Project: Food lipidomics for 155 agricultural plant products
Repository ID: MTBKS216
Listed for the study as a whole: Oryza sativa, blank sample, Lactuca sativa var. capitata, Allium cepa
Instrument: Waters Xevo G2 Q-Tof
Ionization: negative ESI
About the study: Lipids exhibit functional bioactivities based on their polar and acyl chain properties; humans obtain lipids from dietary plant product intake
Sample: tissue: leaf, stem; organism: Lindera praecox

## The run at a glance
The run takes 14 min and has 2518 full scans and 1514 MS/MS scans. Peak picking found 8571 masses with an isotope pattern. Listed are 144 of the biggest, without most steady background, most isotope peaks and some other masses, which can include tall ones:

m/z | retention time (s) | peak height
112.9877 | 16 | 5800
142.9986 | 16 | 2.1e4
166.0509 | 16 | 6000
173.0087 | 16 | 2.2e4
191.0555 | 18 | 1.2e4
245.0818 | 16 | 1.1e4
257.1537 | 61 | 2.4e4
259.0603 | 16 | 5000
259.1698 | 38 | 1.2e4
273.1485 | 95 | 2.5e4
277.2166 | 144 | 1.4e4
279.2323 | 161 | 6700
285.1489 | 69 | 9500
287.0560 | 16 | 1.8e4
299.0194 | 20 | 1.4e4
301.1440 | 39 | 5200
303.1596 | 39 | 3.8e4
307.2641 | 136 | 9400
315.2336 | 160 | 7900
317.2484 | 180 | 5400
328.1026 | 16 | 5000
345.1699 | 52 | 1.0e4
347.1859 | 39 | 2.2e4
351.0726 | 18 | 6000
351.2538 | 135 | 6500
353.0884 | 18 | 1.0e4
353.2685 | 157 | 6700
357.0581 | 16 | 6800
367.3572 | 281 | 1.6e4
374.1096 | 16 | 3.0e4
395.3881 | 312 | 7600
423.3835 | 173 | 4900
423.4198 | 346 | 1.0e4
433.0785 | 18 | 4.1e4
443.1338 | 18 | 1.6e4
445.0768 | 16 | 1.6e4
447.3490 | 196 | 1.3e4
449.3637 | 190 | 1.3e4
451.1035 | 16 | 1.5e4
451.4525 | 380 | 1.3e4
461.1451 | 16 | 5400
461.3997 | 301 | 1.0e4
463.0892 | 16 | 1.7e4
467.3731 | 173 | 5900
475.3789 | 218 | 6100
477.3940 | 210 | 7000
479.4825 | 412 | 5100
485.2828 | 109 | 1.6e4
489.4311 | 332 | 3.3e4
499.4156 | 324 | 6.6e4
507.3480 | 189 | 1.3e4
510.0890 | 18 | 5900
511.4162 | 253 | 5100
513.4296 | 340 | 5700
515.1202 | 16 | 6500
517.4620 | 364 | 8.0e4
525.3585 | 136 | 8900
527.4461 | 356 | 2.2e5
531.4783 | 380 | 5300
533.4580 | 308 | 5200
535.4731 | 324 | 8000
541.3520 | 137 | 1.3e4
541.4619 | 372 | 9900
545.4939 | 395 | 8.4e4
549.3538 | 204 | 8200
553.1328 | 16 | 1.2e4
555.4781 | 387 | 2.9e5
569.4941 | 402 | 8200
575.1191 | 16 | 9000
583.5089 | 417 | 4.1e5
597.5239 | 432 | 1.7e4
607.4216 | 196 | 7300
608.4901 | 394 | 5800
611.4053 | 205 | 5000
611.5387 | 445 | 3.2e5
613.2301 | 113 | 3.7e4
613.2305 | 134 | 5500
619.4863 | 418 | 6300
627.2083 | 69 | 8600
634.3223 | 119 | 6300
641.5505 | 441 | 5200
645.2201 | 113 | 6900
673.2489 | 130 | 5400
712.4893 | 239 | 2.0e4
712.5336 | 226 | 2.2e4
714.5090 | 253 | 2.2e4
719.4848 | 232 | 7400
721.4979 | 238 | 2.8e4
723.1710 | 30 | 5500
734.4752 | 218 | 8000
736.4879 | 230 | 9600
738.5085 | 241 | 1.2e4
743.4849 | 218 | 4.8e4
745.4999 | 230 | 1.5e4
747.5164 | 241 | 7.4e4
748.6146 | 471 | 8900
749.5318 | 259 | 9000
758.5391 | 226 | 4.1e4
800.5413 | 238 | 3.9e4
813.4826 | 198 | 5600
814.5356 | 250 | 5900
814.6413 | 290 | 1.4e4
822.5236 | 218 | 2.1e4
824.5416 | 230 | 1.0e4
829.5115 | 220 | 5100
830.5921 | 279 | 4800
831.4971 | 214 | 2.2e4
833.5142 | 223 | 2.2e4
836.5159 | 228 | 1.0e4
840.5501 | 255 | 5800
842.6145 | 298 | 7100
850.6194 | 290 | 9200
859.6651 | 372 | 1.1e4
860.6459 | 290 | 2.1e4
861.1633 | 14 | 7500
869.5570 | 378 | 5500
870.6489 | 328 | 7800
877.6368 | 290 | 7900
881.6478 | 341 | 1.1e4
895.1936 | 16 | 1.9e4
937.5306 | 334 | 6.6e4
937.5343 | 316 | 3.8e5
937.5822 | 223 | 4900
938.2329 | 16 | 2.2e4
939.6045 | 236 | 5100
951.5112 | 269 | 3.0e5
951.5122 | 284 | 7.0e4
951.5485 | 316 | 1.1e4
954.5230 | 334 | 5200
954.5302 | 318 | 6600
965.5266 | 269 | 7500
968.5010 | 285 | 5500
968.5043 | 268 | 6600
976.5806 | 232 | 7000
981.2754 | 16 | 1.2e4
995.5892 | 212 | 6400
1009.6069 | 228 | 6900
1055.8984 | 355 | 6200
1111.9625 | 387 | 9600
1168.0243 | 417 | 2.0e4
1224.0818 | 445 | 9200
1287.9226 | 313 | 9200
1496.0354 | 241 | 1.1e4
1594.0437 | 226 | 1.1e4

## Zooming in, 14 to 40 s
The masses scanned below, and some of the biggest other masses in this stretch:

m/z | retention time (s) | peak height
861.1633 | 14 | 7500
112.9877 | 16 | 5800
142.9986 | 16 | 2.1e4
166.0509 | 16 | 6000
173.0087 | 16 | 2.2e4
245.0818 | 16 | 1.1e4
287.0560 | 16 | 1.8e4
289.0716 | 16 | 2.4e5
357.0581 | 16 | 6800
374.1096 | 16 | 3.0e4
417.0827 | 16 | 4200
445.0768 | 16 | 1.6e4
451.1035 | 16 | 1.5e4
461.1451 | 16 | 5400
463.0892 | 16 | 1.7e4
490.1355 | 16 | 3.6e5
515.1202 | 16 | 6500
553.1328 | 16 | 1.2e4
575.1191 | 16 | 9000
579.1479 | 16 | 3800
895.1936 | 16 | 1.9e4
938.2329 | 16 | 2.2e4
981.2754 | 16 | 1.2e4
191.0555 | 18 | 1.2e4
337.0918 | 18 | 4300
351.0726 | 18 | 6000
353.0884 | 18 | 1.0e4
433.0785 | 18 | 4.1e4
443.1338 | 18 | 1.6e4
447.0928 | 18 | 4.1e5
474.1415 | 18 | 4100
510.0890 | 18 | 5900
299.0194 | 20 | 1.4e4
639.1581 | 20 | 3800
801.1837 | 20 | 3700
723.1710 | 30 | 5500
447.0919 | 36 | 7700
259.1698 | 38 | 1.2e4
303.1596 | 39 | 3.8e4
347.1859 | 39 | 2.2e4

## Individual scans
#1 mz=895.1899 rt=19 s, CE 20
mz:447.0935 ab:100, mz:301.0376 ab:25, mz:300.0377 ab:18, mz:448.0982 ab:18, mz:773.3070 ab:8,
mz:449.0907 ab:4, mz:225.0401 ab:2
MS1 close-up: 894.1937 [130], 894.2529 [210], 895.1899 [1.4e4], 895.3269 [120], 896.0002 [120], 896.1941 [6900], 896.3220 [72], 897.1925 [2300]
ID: Composition C42H39O22-; not identified further.

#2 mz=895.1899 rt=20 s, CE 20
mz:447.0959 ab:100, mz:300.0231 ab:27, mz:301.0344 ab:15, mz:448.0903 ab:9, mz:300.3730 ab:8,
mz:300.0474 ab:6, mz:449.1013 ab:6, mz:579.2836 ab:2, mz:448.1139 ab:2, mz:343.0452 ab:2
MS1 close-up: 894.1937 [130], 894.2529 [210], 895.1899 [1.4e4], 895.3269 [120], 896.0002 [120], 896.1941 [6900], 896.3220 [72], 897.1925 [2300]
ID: Composition C42H39O22-; not identified further.

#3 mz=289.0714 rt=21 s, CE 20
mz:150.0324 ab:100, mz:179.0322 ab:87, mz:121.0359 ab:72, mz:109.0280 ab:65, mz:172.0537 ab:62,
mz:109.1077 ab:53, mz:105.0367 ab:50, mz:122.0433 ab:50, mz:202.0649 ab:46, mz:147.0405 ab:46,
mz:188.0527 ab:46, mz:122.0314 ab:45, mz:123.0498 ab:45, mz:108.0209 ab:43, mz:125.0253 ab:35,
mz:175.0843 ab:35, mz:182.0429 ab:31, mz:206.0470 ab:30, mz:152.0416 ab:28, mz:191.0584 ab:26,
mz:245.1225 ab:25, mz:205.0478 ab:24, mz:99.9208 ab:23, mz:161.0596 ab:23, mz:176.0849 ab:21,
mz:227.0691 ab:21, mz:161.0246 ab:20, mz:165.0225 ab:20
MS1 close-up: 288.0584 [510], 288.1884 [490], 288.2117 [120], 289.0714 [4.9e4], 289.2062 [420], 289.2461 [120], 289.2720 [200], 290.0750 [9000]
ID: Composition C15H13O6-; not identified further. This scan alone may not settle the call. Some main peaks are unassigned, so the spectrum may be mixed.

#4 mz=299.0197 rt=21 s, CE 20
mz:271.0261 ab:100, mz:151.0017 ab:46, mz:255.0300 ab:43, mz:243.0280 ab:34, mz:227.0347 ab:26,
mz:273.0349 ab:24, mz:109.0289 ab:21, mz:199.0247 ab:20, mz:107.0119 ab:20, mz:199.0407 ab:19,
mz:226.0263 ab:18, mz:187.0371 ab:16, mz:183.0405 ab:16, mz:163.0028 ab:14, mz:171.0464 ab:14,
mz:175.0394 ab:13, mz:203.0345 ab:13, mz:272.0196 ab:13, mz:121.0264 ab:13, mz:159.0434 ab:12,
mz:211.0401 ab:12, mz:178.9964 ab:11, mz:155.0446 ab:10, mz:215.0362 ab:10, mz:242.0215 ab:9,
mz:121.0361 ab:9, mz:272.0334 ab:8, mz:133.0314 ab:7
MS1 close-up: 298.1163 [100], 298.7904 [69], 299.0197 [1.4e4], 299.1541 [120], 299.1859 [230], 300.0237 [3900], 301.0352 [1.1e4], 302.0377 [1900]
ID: Precursor loses CO to 271.0261, CO2 to 255.0300. Ion formula probably C15H7O7-. May be an in-source fragment.

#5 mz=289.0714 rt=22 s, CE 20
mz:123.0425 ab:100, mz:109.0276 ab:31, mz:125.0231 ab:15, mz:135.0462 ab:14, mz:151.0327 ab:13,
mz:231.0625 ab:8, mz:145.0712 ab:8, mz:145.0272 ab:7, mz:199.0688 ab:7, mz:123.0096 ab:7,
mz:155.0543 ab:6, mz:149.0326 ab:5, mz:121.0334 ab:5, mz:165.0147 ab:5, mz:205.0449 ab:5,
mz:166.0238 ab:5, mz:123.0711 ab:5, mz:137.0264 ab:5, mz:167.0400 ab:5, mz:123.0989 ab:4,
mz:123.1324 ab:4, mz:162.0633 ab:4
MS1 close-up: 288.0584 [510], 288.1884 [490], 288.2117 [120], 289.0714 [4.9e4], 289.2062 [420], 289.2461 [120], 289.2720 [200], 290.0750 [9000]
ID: Likely formula C15H14O6 ([M-H]-, ion C15H13O6-). Some main peaks are unassigned, so the spectrum may be mixed.

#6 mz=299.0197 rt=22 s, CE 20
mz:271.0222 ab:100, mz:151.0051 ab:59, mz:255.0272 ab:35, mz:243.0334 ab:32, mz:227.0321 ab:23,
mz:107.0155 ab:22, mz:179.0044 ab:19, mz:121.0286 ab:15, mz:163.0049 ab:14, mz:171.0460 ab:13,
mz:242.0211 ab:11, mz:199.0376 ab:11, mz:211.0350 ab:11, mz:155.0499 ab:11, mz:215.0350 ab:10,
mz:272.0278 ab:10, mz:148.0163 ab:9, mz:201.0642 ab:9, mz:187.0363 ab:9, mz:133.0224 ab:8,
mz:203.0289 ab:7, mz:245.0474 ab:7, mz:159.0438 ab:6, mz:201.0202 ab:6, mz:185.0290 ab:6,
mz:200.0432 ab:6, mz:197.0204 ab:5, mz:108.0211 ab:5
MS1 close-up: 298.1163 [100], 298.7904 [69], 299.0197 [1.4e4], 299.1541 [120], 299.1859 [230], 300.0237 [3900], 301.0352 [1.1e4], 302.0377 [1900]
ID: Ion formula probably C15H7O7-. May be an in-source fragment.

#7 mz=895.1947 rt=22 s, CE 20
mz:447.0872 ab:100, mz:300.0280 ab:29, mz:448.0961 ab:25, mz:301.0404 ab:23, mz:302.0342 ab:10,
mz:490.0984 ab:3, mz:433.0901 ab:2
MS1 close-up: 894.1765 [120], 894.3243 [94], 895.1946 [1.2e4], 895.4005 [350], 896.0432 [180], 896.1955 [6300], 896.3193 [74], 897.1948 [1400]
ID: Composition C42H39O22-; not identified further.

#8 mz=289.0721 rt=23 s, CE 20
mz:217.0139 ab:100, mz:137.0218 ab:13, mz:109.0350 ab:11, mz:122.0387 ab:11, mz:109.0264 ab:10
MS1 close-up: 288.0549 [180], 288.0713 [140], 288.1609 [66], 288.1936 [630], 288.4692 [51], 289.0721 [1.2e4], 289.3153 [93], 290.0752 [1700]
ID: Likely formula C15H14O6 ([M-H]-, ion C15H13O6-). Likely class: Flavonoids. This scan alone may not settle the call.
Possible structures for C15H14O6 [M-H]- (probability):
- epicatechin, Oc1cc(O)c2c(c1)OC(c1ccc(O)c(O)c1)C(O)C2 12%
- Robinetinidol, Oc1ccc2c(c1)OC(c1cc(O)c(O)c(O)c1)C(O)C2 5%
- 3`,4,4`,5,7-Pentahydroxyflavan, Oc1cc(O)c2c(c1)OC(c1ccc(O)c(O)c1)CC2O 3%
- not listed 80%

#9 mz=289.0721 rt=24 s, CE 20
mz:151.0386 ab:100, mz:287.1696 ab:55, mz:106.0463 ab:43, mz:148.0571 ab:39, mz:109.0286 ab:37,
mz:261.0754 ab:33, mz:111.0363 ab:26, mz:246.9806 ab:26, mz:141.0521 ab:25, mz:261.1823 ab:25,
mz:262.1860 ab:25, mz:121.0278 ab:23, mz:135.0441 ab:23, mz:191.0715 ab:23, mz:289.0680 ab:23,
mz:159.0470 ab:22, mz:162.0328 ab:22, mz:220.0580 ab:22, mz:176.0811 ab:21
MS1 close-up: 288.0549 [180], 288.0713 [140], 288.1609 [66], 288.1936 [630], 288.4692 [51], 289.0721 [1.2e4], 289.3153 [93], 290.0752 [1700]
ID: Precursor loses CO to 261.0754. Ion formula probably C15H13O6-. This scan alone may not settle the call. Some main peaks are unassigned, so the spectrum may be mixed.

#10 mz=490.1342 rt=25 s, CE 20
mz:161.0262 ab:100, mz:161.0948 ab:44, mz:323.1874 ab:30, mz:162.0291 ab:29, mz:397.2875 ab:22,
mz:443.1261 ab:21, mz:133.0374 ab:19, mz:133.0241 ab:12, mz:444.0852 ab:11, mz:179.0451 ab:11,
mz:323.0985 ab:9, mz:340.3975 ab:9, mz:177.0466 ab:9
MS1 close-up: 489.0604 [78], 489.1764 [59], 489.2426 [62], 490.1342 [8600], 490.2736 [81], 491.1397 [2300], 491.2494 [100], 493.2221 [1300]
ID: Formula: undetermined. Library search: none.

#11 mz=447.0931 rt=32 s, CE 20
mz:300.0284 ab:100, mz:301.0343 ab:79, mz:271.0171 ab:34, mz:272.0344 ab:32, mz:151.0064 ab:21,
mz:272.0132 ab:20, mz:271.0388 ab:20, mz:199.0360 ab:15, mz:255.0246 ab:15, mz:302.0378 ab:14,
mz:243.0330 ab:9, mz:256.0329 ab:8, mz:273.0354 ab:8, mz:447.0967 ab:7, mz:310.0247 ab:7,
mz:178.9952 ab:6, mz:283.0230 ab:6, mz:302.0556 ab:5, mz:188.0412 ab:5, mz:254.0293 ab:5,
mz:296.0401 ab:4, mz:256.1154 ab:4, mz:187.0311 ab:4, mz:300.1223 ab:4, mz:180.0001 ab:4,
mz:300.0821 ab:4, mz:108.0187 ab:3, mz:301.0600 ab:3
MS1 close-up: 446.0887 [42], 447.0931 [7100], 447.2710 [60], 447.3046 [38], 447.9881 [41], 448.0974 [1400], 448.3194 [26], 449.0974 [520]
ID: Precursor loses C6H10O4 to 301.0343. Likely formula C21H20O11 ([M-H]-, ion C21H19O11-). Likely class: Flavonoids.
Possible structures for C21H20O11 [M-H]- (probability):
- CC1OC(O)C(O)C(O)C1Oc1c(-c2ccc(O)c(O)c2)oc2cc(O)cc(O)c2c1=O 4%
- quercitrin, CC1OC(Oc2c(-c3ccc(O)c(O)c3)oc3cc(O)cc(O)c3c2=O)C(O)C(O)C1O 3%
- quercetin 3-O-rhamnofuranoside, CC(O)C1OC(Oc2c(-c3ccc(O)c(O)c3)oc3cc(O)cc(O)c3c2=O)C(O)C1O 3%
- not listed 90%

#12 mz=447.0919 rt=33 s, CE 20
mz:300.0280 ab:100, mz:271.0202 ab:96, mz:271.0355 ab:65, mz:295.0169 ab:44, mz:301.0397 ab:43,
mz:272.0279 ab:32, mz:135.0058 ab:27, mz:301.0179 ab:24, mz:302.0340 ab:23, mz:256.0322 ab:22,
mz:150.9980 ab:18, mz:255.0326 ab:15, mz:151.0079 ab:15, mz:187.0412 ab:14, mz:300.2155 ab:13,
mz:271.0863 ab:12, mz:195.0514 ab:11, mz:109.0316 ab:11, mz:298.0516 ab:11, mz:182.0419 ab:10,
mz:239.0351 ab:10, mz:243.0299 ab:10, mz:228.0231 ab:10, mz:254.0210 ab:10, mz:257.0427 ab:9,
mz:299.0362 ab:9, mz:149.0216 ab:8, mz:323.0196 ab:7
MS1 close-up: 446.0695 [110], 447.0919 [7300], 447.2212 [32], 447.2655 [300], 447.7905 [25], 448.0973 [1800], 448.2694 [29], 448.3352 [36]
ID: Tentatively quercitrin, CC1OC(Oc2c(-c3ccc(O)c(O)c3)oc3cc(O)cc(O)c3c2=O)C(O)C(O)C1O or a related isomer (C21H20O11, [M-H]-). Some main peaks are unassigned, so the spectrum may be mixed.

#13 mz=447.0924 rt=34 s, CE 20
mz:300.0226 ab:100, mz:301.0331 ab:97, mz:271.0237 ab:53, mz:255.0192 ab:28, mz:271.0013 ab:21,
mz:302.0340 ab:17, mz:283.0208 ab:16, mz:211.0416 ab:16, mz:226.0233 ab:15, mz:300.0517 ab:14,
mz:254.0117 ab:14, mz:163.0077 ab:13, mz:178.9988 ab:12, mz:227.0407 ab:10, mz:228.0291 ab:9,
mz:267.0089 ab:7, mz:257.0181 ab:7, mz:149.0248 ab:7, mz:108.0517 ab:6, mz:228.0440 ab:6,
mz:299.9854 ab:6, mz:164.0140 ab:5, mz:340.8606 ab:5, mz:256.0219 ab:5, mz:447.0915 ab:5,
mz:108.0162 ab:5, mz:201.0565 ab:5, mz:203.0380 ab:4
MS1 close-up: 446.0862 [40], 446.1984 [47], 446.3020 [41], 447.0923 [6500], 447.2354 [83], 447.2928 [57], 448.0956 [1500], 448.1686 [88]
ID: Precursor loses C6H10O4 to 301.0331. Composition C21H19O11-; not identified further. Some main peaks are unassigned, so the spectrum may be mixed.

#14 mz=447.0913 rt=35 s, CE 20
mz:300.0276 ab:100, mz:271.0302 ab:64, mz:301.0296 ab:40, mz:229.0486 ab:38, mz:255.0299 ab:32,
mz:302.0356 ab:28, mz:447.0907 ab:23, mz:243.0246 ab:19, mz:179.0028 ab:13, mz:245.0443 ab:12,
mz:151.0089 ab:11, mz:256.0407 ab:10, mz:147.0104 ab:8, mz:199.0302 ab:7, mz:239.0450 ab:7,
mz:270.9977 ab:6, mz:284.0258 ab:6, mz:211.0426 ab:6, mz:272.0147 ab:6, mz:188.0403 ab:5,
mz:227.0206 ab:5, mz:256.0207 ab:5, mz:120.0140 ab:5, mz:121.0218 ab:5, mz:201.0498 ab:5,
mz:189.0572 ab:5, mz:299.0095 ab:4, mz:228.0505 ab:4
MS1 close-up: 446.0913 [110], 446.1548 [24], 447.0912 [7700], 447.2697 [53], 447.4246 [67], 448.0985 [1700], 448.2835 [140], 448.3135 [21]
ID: Likely quercitrin, CC1OC(Oc2c(-c3ccc(O)c(O)c3)oc3cc(O)cc(O)c3c2=O)C(O)C(O)C1O or a close isomer (C21H20O11, [M-H]-).
Possible structures for C21H20O11 [M-H]- (probability):
- quercitrin, CC1OC(Oc2c(-c3ccc(O)c(O)c3)oc3cc(O)cc(O)c3c2=O)C(O)C(O)C1O 11%
- CC1OC(O)C(O)C(O)C1Oc1c(-c2ccc(O)c(O)c2)oc2cc(O)cc(O)c2c1=O 8%
- quercetin 3-O-rhamnofuranoside, CC(O)C1OC(Oc2c(-c3ccc(O)c(O)c3)oc3cc(O)cc(O)c3c2=O)C(O)C1O 5%
- O=c1c(OCC2OCC(O)C(O)C2O)c(-c2ccc(O)c(O)c2)oc2cc(O)cc(O)c12 4%
- not listed 72%

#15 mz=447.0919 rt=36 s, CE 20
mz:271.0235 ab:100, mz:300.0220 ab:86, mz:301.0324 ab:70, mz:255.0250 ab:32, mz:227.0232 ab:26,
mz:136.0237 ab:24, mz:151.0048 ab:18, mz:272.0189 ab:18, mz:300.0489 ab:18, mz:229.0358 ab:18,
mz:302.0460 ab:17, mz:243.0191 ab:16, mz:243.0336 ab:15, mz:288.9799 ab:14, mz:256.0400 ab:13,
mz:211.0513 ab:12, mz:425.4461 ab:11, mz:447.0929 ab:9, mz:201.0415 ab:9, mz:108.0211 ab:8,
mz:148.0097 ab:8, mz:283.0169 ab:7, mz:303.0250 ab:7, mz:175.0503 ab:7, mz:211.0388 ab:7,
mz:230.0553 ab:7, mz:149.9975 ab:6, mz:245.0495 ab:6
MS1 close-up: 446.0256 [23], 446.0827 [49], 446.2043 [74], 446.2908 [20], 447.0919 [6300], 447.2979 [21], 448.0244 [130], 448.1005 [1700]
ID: Precursor loses C6H10O4 to 301.0324. Tentatively quercitrin, CC1OC(Oc2c(-c3ccc(O)c(O)c3)oc3cc(O)cc(O)c3c2=O)C(O)C(O)C1O or a related isomer (C21H20O11, [M-H]-).

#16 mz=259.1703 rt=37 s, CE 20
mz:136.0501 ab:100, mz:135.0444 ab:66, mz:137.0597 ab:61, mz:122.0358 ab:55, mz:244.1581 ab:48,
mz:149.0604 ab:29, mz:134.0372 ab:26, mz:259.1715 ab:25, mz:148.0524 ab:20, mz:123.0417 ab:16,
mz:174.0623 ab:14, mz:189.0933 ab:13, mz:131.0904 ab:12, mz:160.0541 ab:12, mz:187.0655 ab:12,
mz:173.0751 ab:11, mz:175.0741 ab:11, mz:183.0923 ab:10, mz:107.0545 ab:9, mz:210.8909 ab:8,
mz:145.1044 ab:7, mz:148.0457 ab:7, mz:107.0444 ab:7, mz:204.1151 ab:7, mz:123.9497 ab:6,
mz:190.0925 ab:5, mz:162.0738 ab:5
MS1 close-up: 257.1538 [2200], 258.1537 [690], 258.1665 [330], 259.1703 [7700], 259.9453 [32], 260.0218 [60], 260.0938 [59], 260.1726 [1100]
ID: Likely formula C17H24O2 ([M-H]-, ion C17H23O2-).
Possible structures for C17H24O2 [M-H]- (probability):
- CC(C)=CCCC(C)=CCc1cc(O)cc(C)c1O 6%
- CC(C)=CCCC(C)=CCc1c(O)cc(C)cc1O 5%
- CC(C)=CCCC1(C)CCc2cc(O)cc(C)c2O1 5%
- CC(C)=CCCC(C)=CCc1c(C)cc(O)cc1O 4%
- not listed 80%

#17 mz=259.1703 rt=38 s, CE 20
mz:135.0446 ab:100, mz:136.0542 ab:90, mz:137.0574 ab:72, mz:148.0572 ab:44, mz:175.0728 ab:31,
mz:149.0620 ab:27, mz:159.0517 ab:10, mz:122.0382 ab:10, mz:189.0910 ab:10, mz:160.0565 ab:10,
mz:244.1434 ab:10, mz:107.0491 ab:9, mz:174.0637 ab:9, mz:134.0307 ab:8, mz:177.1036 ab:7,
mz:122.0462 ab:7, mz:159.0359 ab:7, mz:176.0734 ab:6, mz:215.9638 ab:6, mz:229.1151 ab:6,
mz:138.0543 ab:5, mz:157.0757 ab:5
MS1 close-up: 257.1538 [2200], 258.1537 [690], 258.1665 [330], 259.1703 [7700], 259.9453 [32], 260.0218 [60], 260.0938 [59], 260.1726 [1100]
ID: Likely formula C17H24O2 ([M-H]-, ion C17H23O2-). Likely class: Prenol lipids.
Possible structures for C17H24O2 [M-H]- (probability):
- CC(C)=CCCC(C)=CCc1cc(O)cc(C)c1O 6%
- CC(C)=CCCC(C)=CCc1c(O)cc(C)cc1O 5%
- CC(C)=CCCC1(C)CCc2cc(O)cc(C)c2O1 5%
- CC(C)=CCCC(C)=CCc1c(C)cc(O)cc1O 4%
- not listed 80%

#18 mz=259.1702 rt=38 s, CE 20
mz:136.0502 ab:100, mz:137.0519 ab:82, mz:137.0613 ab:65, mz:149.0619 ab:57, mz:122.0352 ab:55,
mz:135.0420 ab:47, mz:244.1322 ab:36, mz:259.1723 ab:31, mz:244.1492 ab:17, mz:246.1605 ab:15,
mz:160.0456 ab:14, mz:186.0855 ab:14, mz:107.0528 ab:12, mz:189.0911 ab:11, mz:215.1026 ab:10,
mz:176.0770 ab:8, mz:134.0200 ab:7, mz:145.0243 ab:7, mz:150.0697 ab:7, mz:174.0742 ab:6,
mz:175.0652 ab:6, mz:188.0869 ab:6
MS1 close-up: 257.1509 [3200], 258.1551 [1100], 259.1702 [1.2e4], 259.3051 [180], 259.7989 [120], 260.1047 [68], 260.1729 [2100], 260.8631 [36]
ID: Ion formula probably C17H23O2-. Some main peaks are unassigned, so the spectrum may be mixed.

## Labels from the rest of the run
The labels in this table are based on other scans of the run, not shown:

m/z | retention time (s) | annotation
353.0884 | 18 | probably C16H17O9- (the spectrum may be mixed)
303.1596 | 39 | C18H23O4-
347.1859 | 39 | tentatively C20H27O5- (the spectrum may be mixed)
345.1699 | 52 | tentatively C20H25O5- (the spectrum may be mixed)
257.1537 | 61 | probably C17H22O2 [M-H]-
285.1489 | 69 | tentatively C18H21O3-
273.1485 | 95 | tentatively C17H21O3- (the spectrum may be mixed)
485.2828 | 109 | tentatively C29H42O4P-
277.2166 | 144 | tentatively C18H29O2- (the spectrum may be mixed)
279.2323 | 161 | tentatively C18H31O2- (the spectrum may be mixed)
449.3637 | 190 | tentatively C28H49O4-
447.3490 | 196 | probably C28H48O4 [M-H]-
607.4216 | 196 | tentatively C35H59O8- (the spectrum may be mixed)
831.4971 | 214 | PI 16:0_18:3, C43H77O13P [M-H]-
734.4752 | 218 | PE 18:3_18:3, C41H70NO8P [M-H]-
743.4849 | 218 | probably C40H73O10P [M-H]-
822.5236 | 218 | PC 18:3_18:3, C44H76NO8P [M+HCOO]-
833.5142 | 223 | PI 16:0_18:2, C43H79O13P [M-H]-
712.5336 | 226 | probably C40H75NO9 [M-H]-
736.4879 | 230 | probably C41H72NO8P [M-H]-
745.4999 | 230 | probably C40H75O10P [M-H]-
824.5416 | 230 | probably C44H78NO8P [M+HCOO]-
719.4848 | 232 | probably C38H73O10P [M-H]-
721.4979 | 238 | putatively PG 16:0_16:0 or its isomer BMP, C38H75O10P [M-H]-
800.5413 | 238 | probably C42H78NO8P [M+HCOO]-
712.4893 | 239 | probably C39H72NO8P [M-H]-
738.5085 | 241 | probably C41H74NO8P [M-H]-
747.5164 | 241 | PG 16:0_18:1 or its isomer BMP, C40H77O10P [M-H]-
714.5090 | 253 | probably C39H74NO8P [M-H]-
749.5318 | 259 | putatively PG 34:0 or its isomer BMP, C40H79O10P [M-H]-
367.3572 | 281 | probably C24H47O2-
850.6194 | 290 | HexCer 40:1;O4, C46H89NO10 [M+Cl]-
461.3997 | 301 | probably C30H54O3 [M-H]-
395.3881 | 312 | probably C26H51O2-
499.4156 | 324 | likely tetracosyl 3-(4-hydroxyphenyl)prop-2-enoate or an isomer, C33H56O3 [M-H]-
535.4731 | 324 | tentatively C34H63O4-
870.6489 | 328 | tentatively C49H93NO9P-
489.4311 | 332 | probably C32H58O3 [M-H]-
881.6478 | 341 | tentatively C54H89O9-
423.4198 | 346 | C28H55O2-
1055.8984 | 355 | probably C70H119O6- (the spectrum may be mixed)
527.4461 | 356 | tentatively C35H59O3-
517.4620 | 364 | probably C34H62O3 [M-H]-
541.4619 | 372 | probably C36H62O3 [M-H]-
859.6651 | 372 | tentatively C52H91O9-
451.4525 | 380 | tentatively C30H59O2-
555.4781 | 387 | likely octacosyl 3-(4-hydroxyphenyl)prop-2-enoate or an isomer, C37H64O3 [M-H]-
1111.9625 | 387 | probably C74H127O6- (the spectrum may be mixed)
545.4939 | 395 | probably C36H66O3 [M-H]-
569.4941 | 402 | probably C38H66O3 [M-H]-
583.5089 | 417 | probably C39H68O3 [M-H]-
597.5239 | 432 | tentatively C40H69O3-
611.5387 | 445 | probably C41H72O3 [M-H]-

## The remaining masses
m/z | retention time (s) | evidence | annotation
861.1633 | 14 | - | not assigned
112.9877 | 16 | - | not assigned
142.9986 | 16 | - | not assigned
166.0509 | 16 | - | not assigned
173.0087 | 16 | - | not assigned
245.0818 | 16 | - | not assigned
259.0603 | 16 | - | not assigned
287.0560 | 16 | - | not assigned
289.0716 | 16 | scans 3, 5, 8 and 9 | probably C15H14O6 [M-H]- (the spectrum may be mixed)
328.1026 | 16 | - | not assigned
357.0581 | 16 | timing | probably [M-H+HCOONa]- of the molecule that gives 289.0716 (C15H14O6)
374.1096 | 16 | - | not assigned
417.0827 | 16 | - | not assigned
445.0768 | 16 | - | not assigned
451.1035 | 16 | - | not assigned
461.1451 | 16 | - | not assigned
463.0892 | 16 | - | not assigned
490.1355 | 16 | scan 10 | not assigned
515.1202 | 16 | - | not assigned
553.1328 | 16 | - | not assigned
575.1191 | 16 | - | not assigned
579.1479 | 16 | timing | probably [2M-H]- of the molecule that gives 289.0716 (C15H14O6)
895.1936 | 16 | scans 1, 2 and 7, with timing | probably [2M-H]- of the molecule that gives 447.0928 (tentatively quercitrin or an isomer)
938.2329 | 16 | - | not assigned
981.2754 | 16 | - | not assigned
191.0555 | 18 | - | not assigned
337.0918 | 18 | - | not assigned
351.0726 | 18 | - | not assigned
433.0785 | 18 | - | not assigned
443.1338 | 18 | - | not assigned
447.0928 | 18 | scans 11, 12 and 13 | tentatively quercitrin or an isomer, C21H20O11 [M-H]- (the spectrum may be mixed)
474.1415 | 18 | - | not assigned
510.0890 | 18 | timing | probably [M+NO3]- of the molecule that gives 447.0928 (tentatively quercitrin or an isomer)
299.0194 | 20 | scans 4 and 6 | tentatively C15H7O7-
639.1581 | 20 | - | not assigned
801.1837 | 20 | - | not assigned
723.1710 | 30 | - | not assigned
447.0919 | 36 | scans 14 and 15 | likely quercitrin or an isomer, C21H20O11 [M-H]-
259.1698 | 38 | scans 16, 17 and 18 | probably C17H24O2 [M-H]-
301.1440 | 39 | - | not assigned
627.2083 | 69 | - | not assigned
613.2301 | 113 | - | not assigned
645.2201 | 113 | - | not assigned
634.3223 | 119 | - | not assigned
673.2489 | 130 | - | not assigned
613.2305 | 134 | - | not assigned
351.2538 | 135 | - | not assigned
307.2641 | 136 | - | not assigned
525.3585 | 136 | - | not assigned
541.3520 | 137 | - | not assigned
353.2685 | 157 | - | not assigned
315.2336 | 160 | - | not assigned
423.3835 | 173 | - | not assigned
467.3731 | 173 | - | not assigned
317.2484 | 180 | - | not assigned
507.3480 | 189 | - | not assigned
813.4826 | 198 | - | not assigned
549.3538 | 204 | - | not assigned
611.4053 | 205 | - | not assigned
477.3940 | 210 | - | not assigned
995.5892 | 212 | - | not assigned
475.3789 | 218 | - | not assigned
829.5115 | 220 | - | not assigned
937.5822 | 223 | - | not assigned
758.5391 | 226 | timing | probably [M+HCOO]- of the molecule that gives 712.5336 (C40H75NO9)
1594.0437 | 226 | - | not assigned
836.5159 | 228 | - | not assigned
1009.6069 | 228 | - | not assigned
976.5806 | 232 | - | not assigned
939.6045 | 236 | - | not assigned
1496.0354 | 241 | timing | probably [2M-H]- of the molecule that gives 747.5164 (PG 16:0_18:1 or its isomer BMP)
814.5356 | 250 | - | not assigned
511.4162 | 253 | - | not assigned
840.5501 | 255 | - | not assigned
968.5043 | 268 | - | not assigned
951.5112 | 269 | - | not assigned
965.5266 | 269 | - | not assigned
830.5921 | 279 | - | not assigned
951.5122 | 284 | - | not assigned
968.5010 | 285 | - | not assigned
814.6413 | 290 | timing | probably [M-H]- of the molecule that gives 850.6194 (HexCer 40:1;O4)
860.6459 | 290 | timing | probably [M+HCOO]- of the molecule that gives 850.6194 (HexCer 40:1;O4)
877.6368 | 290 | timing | probably [M+NO3]- of the molecule that gives 850.6194 (HexCer 40:1;O4)
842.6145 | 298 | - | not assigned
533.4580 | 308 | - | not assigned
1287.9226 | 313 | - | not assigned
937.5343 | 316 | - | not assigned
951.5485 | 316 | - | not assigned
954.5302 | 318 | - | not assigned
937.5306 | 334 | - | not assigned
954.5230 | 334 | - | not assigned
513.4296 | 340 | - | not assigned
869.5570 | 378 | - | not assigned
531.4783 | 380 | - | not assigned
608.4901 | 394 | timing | probably [M+NO3]- of the molecule that gives 545.4939 (C36H66O3)
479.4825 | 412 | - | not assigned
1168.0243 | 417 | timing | probably [2M-H]- of the molecule that gives 583.5089 (C39H68O3)
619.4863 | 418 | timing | probably [M+Cl]- of the molecule that gives 583.5089 (C39H68O3)
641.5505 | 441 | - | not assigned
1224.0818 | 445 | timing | probably [2M-H]- of the molecule that gives 611.5387 (C41H72O3)
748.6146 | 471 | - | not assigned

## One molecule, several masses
- At 16 s, 3 masses probably come from one molecule, C15H14O6: 289.0716 [M-H]-, 357.0581 [M-H+HCOONa]- and 579.1479 [2M-H]-.
- At 18 s, 3 masses probably come from one molecule, tentatively quercitrin or an isomer (C21H20O11): 447.0928 [M-H]-, 510.0890 [M+NO3]- and 895.1936 [2M-H]-.
- At 226 s, 2 masses probably come from one molecule, C40H75NO9: 712.5336 [M-H]- and 758.5391 [M+HCOO]-.
- At 241 s, 2 masses probably come from one molecule, PG 16:0_18:1 or its isomer BMP (C40H77O10P): 747.5164 [M-H]- and 1496.0354 [2M-H]-.
- At 290 s, 4 masses probably come from one molecule, HexCer 40:1;O4 (C46H89NO10): 850.6194 [M+Cl]-, 814.6413 [M-H]-, 860.6459 [M+HCOO]- and 877.6368 [M+NO3]-.
- At 395 s, 2 masses probably come from one molecule, C36H66O3: 545.4939 [M-H]- and 608.4901 [M+NO3]-.
- At 417 s, 3 masses probably come from one molecule, C39H68O3: 583.5089 [M-H]-, 619.4863 [M+Cl]- and 1168.0243 [2M-H]-.
- At 445 s, 2 masses probably come from one molecule, C41H72O3: 611.5387 [M-H]- and 1224.0818 [2M-H]-.